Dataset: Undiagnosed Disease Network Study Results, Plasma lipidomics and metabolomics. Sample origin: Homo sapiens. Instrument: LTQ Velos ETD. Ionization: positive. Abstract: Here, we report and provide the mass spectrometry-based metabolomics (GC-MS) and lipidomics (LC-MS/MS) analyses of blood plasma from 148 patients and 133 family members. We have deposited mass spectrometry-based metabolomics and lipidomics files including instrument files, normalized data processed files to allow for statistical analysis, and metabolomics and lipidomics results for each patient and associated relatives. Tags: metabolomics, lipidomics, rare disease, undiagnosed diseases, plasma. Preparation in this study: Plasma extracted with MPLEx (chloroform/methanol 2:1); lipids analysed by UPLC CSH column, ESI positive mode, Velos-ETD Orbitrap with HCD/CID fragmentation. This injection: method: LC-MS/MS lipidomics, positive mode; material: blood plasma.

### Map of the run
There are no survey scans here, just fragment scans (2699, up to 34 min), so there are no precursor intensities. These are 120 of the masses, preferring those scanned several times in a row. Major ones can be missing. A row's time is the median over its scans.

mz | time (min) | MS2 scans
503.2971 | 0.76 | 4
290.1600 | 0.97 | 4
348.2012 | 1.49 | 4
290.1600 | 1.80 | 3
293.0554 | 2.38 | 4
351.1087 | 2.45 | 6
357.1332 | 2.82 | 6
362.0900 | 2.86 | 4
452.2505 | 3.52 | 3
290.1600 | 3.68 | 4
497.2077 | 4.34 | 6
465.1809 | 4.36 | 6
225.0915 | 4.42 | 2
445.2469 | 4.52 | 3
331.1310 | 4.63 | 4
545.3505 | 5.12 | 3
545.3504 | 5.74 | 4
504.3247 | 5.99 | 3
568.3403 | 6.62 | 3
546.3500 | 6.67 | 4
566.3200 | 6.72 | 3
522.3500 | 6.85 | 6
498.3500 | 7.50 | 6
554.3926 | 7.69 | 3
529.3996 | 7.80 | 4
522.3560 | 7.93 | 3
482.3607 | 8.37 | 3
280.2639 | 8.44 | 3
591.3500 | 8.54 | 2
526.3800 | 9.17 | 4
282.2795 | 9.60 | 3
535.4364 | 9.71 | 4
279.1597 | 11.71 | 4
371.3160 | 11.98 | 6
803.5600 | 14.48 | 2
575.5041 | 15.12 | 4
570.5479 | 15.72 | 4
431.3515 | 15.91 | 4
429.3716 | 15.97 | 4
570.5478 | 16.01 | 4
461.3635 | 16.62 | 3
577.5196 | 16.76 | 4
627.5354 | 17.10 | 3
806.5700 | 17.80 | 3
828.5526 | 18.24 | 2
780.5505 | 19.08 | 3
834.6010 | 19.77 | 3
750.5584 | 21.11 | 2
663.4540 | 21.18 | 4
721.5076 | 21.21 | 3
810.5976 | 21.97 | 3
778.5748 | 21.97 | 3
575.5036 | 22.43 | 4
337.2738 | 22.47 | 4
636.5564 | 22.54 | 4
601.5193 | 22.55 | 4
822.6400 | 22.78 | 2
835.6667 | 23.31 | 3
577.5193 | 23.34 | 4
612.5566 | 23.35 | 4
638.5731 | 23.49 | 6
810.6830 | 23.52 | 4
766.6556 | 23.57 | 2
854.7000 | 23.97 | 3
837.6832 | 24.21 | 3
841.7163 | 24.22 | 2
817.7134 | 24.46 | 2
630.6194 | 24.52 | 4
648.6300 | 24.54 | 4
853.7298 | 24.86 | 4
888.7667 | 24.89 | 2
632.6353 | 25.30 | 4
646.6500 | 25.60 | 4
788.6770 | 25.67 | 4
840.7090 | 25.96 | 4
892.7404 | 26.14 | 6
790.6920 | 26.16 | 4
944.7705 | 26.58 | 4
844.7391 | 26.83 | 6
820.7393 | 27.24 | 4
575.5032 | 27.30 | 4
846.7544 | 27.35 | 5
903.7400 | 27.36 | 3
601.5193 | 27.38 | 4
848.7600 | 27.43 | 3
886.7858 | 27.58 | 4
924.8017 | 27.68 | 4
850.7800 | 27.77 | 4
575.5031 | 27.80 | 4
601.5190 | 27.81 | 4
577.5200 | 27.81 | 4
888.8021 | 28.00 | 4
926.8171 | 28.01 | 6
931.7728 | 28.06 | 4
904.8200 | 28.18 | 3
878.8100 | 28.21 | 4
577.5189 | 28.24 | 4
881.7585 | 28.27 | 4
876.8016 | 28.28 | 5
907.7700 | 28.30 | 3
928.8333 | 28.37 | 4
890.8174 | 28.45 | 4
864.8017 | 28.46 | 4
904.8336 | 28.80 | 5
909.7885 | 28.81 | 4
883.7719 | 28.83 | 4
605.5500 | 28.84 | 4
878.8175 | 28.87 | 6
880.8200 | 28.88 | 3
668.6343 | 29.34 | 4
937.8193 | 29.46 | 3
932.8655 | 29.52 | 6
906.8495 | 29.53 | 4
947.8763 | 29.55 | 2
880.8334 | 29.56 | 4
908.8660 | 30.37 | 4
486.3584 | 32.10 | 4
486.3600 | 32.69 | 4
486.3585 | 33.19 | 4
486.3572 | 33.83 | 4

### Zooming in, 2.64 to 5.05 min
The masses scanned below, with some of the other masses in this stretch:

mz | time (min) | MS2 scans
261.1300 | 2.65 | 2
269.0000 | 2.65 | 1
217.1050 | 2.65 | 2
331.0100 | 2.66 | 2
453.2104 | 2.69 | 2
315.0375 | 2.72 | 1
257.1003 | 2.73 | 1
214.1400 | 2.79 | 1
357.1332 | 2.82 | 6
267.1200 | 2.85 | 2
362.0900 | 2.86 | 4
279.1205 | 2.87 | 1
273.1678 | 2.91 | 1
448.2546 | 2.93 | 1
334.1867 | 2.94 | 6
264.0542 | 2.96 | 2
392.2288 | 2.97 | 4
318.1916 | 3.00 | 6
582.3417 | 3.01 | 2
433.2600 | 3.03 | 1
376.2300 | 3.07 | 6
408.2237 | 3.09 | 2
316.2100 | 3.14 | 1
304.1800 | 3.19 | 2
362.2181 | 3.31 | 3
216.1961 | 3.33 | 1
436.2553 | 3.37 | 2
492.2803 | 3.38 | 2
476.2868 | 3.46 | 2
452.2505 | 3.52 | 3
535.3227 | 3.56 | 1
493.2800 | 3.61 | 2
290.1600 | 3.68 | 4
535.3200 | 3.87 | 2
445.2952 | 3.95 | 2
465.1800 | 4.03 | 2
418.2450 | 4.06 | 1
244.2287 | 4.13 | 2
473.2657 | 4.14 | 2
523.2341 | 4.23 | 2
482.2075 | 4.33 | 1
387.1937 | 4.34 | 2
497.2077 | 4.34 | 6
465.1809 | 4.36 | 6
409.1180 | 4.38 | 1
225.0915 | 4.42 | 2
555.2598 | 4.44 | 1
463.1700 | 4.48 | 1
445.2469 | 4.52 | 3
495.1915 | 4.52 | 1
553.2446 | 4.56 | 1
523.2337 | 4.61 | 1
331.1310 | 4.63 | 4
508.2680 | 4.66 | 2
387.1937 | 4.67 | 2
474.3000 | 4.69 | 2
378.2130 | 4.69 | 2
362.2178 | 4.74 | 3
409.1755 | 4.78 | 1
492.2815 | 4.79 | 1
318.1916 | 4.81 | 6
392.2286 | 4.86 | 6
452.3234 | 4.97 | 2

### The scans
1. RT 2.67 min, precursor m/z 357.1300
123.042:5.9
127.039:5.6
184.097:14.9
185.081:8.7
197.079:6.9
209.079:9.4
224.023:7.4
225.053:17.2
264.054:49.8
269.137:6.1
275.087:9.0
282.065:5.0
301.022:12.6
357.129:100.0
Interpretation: Low-mass fragments fit 127.039 C6H7O3+. No formula scored well. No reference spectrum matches.

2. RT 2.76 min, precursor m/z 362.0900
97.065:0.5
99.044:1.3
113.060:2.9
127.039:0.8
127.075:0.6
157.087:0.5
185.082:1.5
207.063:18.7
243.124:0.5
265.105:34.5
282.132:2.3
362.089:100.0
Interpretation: Level 2: topiramate | C12H21NO8S | [M+Na]+ | CC1(C)OC2COC3(COS(N)(=O)=O)OC(C)(C)OC3C2O1 Stereochemistry is not determined. Class: Dioxolopyrans.
Assigned peaks:
  113.060: C6H9O2+
  185.082: C9H13O4+ (C3H8NNaO4S lost)
  207.063: C9H12NaO4+ (C3H9NO4S lost)
  265.105: C12H18NaO5+ (H3NO3S lost)
  282.132: C12H21NNaO5+ (SO3 lost)
  362.089: C12H21NNaO8S+ (precursor)

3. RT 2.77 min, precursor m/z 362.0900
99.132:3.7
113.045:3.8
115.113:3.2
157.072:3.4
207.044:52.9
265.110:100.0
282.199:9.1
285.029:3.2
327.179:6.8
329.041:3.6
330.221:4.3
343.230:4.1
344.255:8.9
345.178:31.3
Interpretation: [M+Na]+ of C12H21NO8S; probably topiramate, CC1(C)OC2COC3(COS(N)(=O)=O)OC(C)(C)OC3C2O1 or a near isomer. Class: Dioxolopyrans. This scan alone may not settle the call.
Assigned peaks:
  265.110: C11H21O5S+ (CNNaO3 lost)

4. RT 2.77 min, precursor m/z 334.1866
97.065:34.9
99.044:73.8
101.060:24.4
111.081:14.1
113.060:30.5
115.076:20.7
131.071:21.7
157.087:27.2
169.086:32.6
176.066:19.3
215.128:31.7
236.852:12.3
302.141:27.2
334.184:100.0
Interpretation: Likely formula C15H24O7 ([M+NH4]+, ion C15H28NO7+). This scan alone may not settle the call.
Assigned peaks:
  97.065: C6H9O+
  99.044: C5H7O2+
  101.060: C5H9O2+
  111.081: C7H11O+
  113.060: C6H9O2+
  115.076: C6H11O2+
  131.071: C6H11O3+
  157.087: C8H13O3+ (C7H15NO4 lost)
  169.086: C9H13O3+ (C6H15NO4 lost)
  215.128: C11H19O4+ (C4H9NO3 lost)
  334.184: C15H28NO7+ (precursor)

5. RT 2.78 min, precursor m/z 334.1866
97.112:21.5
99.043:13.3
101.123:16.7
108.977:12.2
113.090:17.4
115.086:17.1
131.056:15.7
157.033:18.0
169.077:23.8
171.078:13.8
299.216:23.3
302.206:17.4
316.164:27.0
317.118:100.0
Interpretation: Composition C15H28NO7+; not identified further. This scan alone may not settle the call. Much of the strong signal is not assigned to this ion.

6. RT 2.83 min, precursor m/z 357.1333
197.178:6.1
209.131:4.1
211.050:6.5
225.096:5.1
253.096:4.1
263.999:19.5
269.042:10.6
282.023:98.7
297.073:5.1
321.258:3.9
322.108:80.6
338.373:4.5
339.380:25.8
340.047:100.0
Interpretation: Elutes with scan 2, and the two masses fit one molecule, C12H21NO8S, as [M+Na]+ there and [M+NH4]+ here. That would make the ion C12H25N2O8S+.

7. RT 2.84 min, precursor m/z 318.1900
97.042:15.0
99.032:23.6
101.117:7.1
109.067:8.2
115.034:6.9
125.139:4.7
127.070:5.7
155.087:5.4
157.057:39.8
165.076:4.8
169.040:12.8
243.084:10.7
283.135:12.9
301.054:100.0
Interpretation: Composition C15H28NO6+; not identified further. This scan alone may not settle the call. Much of the strong signal is not assigned to this ion.

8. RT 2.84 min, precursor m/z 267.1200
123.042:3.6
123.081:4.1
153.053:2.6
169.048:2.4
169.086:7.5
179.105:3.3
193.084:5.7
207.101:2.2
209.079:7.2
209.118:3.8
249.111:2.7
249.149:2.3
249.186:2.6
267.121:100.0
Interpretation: Tentative composition C12H20NaO5+.
Assigned peaks:
  123.042: C5H8NaO2+ (C7H12O3 lost)
  123.081: C8H11O+ (C4H9NaO4 lost)
  153.053: C6H10NaO3+ (C6H10O2 lost)
  169.048: C6H10NaO4+ (C6H10O lost)
  169.086: C9H13O3+ (C3H7NaO2 lost)
  179.105: C9H16NaO2+ (C3H4O3 lost)
  193.084: C9H14NaO3+ (C3H6O2 lost)
  207.101: C12H15O3+
  209.079: C9H14NaO4+ (C3H6O lost)
  209.118: C12H17O3+
  267.121: C12H20NaO5+ (precursor)

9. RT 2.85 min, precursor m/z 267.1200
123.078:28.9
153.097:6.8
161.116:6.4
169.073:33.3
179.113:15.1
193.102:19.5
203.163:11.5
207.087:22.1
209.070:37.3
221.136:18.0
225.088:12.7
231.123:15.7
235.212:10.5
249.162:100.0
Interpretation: Tentative composition C12H20NaO5+. This scan alone may not settle the call. Much of the strong signal is not assigned to this ion.

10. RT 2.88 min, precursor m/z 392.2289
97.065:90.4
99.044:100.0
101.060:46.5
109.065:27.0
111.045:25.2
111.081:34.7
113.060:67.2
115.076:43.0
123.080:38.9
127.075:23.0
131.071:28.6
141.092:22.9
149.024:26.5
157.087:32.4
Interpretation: Tentative composition C18H34NO8+.
Assigned peaks:
  97.065: C6H9O+
  99.044: C5H7O2+
  101.060: C5H9O2+
  109.065: C7H9O+
  111.045: C6H7O2+
  111.081: C7H11O+
  113.060: C6H9O2+
  115.076: C6H11O2+
  123.080: C8H11O+
  127.075: C7H11O2+
  131.071: C6H11O3+
  141.092: C8H13O2+
  149.024: C8H5O3+
  157.087: C8H13O3+

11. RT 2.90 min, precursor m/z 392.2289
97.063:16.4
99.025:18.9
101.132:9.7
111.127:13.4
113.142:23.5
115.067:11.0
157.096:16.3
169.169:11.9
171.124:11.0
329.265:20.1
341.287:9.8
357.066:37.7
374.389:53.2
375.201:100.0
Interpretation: Tentative composition C19H30N5O4+. This scan alone may not settle the call.

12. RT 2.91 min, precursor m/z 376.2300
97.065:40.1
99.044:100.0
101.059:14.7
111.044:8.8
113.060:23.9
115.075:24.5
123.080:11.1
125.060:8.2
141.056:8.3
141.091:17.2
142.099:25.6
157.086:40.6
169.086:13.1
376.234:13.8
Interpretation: Tentative formulas, best first: C16H35NNaO7+ 0.78. Top candidate: [M+Na]+ of C16H35NO7. If C16H35NNaO7+: peaks explained: 169.086 C9H13O3+, 157.086 C8H13O3+, 141.091 C8H13O2+, 141.056 C7H9O3+, 125.060 C7H9O2+, 123.080 C8H11O+, 115.075 C6H11O2+, 113.060 C6H9O2+, 111.044 C6H7O2+, 101.059 C5H9O2+, 99.044 C5H7O2+, 97.065 C6H9O+. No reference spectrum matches.

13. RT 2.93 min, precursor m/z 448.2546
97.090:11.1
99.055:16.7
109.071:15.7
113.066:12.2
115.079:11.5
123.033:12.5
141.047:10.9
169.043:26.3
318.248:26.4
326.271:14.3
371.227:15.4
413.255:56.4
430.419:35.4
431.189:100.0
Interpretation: Tentative composition C21H38NO9+. This ion alone may not settle the call. Much of the strong signal is not assigned to this ion.

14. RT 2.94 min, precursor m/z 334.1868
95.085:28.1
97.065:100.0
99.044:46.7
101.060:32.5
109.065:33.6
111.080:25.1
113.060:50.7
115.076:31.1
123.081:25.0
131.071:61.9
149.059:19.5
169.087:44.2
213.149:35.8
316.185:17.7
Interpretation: Likely formula C15H24O7 ([M+NH4]+, ion C15H28NO7+).
Assigned peaks:
  95.085: C7H11+
  97.065: C6H9O+
  99.044: C5H7O2+
  101.060: C5H9O2+
  109.065: C7H9O+
  111.080: C7H11O+
  113.060: C6H9O2+
  115.076: C6H11O2+
  123.081: C8H11O+
  131.071: C6H11O3+
  149.059: C9H9O2+
  169.087: C9H13O3+ (C6H15NO4 lost)
  213.149: C12H21O3+ (C3H7NO4 lost)

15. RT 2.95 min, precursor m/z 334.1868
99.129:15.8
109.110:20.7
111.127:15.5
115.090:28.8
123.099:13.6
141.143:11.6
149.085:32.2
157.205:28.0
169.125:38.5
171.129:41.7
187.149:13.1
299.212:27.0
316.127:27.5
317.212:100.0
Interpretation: Composition C15H28NO7+; not identified further. This scan alone may not settle the call. Much of the strong signal is not assigned to this ion.

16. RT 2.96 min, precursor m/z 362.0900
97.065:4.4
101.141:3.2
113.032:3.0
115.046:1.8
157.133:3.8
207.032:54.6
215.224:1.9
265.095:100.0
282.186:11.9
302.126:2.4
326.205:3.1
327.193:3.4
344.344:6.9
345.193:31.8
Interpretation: Composition C12H21NNaO8S+; not identified further. This scan alone may not settle the call.

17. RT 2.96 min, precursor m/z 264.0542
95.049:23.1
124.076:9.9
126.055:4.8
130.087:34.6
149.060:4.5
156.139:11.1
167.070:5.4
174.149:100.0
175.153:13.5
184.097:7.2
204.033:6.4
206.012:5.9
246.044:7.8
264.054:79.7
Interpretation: Low-mass fragments fit 130.087 C6H12NO2+, 124.076 C7H10NO+. No formula scored well. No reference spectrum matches.

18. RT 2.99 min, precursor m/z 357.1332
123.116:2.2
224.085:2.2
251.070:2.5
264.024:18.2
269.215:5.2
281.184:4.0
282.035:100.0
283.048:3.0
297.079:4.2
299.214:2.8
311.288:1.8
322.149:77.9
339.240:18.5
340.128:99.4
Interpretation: This mass peaks at the same time as that of scan 2, and together they fit one molecule, C12H21NO8S, as [M+Na]+ there and [M+NH4]+ here. So this ion is probably C12H25N2O8S+.

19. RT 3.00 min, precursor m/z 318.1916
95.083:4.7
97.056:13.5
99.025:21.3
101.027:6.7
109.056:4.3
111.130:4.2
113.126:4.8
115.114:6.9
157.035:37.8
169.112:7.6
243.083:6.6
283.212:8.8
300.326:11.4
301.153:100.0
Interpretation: Composition C15H28NO6+; not identified further. This scan alone may not settle the call.

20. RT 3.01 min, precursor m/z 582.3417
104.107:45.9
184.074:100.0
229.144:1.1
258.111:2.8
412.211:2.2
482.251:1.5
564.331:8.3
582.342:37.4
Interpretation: Low-mass fragments fit 104.107 C5H14NO+. Often a marker: 104.107 (choline); isomers are possible. Tentative formulas, best first: C34H48NO7+ 0.48; C27H53NO10P+ 0.41. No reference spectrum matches.

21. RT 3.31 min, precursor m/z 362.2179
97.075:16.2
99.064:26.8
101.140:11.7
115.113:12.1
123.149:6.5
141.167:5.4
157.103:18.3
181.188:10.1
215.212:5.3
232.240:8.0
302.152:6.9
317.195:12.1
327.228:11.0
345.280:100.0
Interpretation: Composition C17H32NO7+; not identified further. This scan alone may not settle the call. Much of the strong signal is not assigned to this ion.

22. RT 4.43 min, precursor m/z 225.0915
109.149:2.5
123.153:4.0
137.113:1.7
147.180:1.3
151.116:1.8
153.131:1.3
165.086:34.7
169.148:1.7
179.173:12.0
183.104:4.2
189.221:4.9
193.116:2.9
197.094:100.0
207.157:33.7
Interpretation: Composition C15H13O2+; not identified further. This scan alone may not settle the call.

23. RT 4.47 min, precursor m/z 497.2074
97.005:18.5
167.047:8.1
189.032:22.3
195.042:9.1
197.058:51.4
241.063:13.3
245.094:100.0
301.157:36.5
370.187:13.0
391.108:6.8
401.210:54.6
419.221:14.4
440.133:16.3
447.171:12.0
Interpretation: Tentative composition C21H39O9P2+.
Assigned peaks:
  97.005: CH6O3P+
  167.047: C5H12O4P+
  189.032: C7H10O4P+
  195.042: C6H12O5P+
  197.058: C6H14O5P+
  241.063: C11H14O4P+
  245.094: C11H18O4P+
  301.157: C15H26O4P+ (C6H13O5P lost)
  401.210: C20H34O6P+ (CH5O3P lost)
  447.171: C20H33O7P2+

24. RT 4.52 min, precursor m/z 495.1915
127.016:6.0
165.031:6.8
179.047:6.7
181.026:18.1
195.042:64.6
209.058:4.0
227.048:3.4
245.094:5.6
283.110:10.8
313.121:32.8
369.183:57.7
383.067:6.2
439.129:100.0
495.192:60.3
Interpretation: Neutral losses: C4H8 to 439.129. Tentative formulas, best first: C21H37O9P2+ 0.78. Top candidate: [M+H]+ of C21H36O9P2. If C21H37O9P2+: fragment formulas: 439.129 C17H29O9P2+, 383.067 C13H21O9P2+, 369.183 C19H30O5P+, 313.121 C15H22O5P+, 283.110 C14H20O4P+, 245.094 C11H18O4P+, 209.058 C7H14O5P+, 195.042 C6H12O5P+, 181.026 C5H10O5P+, 179.047 C6H12O4P+, 165.031 C5H10O4P+, 127.016 C2H8O4P+. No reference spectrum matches.

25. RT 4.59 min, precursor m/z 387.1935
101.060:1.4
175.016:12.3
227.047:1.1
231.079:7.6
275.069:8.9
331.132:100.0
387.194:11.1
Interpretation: Neutral losses: C4H8 to 331.132. Tentative formulas, best first: C19H32O6P+ 0.56; C24H28NaO3+ 0.09. Top candidate: [M+H]+ of C19H31O6P. If C19H32O6P+: assigned product ions: 331.132 C15H24O6P+, 275.069 C11H16O6P+, 231.079 C10H16O4P+, 175.016 C6H8O4P+. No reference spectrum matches.

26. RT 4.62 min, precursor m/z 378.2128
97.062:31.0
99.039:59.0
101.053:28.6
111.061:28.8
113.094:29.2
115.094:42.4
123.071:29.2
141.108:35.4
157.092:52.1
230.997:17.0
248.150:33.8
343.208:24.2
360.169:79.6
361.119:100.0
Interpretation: No formula scored well. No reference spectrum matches.

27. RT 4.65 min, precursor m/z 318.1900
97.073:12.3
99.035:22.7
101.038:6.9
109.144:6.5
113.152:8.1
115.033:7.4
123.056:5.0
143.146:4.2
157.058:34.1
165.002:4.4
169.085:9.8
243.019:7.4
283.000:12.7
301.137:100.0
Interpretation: Composition C15H28NO6+; not identified further. This scan alone may not settle the call. Much of the strong signal is not assigned to this ion.

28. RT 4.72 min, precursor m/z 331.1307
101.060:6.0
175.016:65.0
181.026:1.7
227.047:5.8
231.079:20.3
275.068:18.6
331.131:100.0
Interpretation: Tentative composition C15H24O6P+.
Chance of each structure for C15H23O6P [M+H]+:
  CCCCOP(=O)(OCC1(CO)COC1)Oc1ccccc1 (in silico) 0.15
  other 0.85
Assigned peaks:
  101.060: C5H9O2+
  175.016: C6H8O4P+ (C9H16O2 lost)
  227.047: C10H12O4P+ (C5H12O2 lost)
  231.079: C10H16O4P+ (C5H8O2 lost)
  275.068: C11H16O6P+ (C4H8 lost)
  331.131: C15H24O6P+ (precursor)

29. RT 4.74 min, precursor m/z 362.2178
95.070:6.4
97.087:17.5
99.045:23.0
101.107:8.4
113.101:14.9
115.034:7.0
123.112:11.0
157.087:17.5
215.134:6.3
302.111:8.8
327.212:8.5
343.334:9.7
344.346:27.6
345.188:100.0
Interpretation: Composition C17H32NO7+; not identified further. This scan alone may not settle the call.

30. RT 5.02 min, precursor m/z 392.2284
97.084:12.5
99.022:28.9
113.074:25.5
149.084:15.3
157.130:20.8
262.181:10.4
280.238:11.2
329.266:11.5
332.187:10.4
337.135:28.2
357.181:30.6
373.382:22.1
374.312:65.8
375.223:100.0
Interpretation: Tentative composition C18H34NO8+. This scan alone may not settle the call.

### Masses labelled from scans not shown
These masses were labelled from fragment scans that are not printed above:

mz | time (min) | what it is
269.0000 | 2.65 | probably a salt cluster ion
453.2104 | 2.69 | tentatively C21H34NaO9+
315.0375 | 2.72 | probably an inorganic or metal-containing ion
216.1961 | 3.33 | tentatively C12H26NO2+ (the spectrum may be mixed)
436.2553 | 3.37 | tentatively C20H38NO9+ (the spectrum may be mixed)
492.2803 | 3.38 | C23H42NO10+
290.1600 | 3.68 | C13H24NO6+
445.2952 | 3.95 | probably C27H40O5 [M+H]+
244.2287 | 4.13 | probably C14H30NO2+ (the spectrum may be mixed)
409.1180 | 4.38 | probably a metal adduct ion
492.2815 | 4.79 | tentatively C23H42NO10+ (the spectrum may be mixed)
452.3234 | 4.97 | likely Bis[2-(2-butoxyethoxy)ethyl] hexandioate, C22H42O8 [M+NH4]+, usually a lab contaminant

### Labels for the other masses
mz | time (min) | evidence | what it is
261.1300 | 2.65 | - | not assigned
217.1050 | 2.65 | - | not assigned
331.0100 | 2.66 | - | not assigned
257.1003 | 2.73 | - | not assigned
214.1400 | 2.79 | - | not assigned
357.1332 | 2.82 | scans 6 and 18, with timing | probably [M+NH4]+ of the molecule that gives 362.0900 (putatively topiramate or an isomer)
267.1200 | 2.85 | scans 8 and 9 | tentatively C12H20NaO5+
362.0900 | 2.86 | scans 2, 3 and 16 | putatively topiramate or an isomer, C12H21NO8S [M+Na]+
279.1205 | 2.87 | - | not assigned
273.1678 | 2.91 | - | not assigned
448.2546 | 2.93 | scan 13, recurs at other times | tentatively C21H38NO9+ (the spectrum may be mixed) (perhaps background, or a peak's tail)
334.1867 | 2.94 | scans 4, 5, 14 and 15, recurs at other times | probably C15H24O7 [M+NH4]+ (perhaps background, or a peak's tail)
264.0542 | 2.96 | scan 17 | not assigned
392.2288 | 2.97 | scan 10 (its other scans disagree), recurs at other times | tentatively C18H34NO8+ (perhaps background, or a peak's tail)
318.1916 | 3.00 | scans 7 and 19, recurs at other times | probably C15H28NO6+ (the spectrum may be mixed) (perhaps background, or a peak's tail)
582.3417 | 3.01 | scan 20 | not assigned
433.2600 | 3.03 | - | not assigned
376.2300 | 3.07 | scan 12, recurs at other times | not assigned (perhaps background, or a peak's tail)
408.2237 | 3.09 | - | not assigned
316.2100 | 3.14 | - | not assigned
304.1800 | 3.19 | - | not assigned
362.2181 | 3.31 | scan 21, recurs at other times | probably C17H32NO7+ (the spectrum may be mixed) (perhaps background, or a peak's tail)
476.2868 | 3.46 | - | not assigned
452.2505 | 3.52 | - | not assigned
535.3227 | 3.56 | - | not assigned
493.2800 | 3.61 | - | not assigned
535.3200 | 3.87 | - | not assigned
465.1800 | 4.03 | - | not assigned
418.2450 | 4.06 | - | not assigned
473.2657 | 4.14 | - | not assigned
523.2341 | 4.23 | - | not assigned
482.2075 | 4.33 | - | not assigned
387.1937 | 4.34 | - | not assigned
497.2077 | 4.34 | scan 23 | tentatively C21H39O9P2+
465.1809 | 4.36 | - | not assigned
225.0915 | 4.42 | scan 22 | probably C15H13O2+
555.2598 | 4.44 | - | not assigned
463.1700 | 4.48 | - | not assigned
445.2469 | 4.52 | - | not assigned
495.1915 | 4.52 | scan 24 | not assigned
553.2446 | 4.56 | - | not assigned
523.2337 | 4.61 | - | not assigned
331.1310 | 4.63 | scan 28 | tentatively C15H24O6P+
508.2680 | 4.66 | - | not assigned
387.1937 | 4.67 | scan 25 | not assigned
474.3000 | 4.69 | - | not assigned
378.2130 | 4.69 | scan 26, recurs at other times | not assigned (perhaps background, or a peak's tail)
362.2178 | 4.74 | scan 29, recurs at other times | probably C17H32NO7+ (perhaps background, or a peak's tail)
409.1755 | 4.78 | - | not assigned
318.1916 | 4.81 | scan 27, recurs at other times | probably C15H28NO6+ (the spectrum may be mixed) (perhaps background, or a peak's tail)
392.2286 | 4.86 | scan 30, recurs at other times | tentatively C18H34NO8+ (perhaps background, or a peak's tail)

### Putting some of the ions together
- At 2.86 min, 2 masses probably come from one molecule, putatively topiramate or an isomer (C12H21NO8S): 362.0900 [M+Na]+ and 357.1332 [M+NH4]+.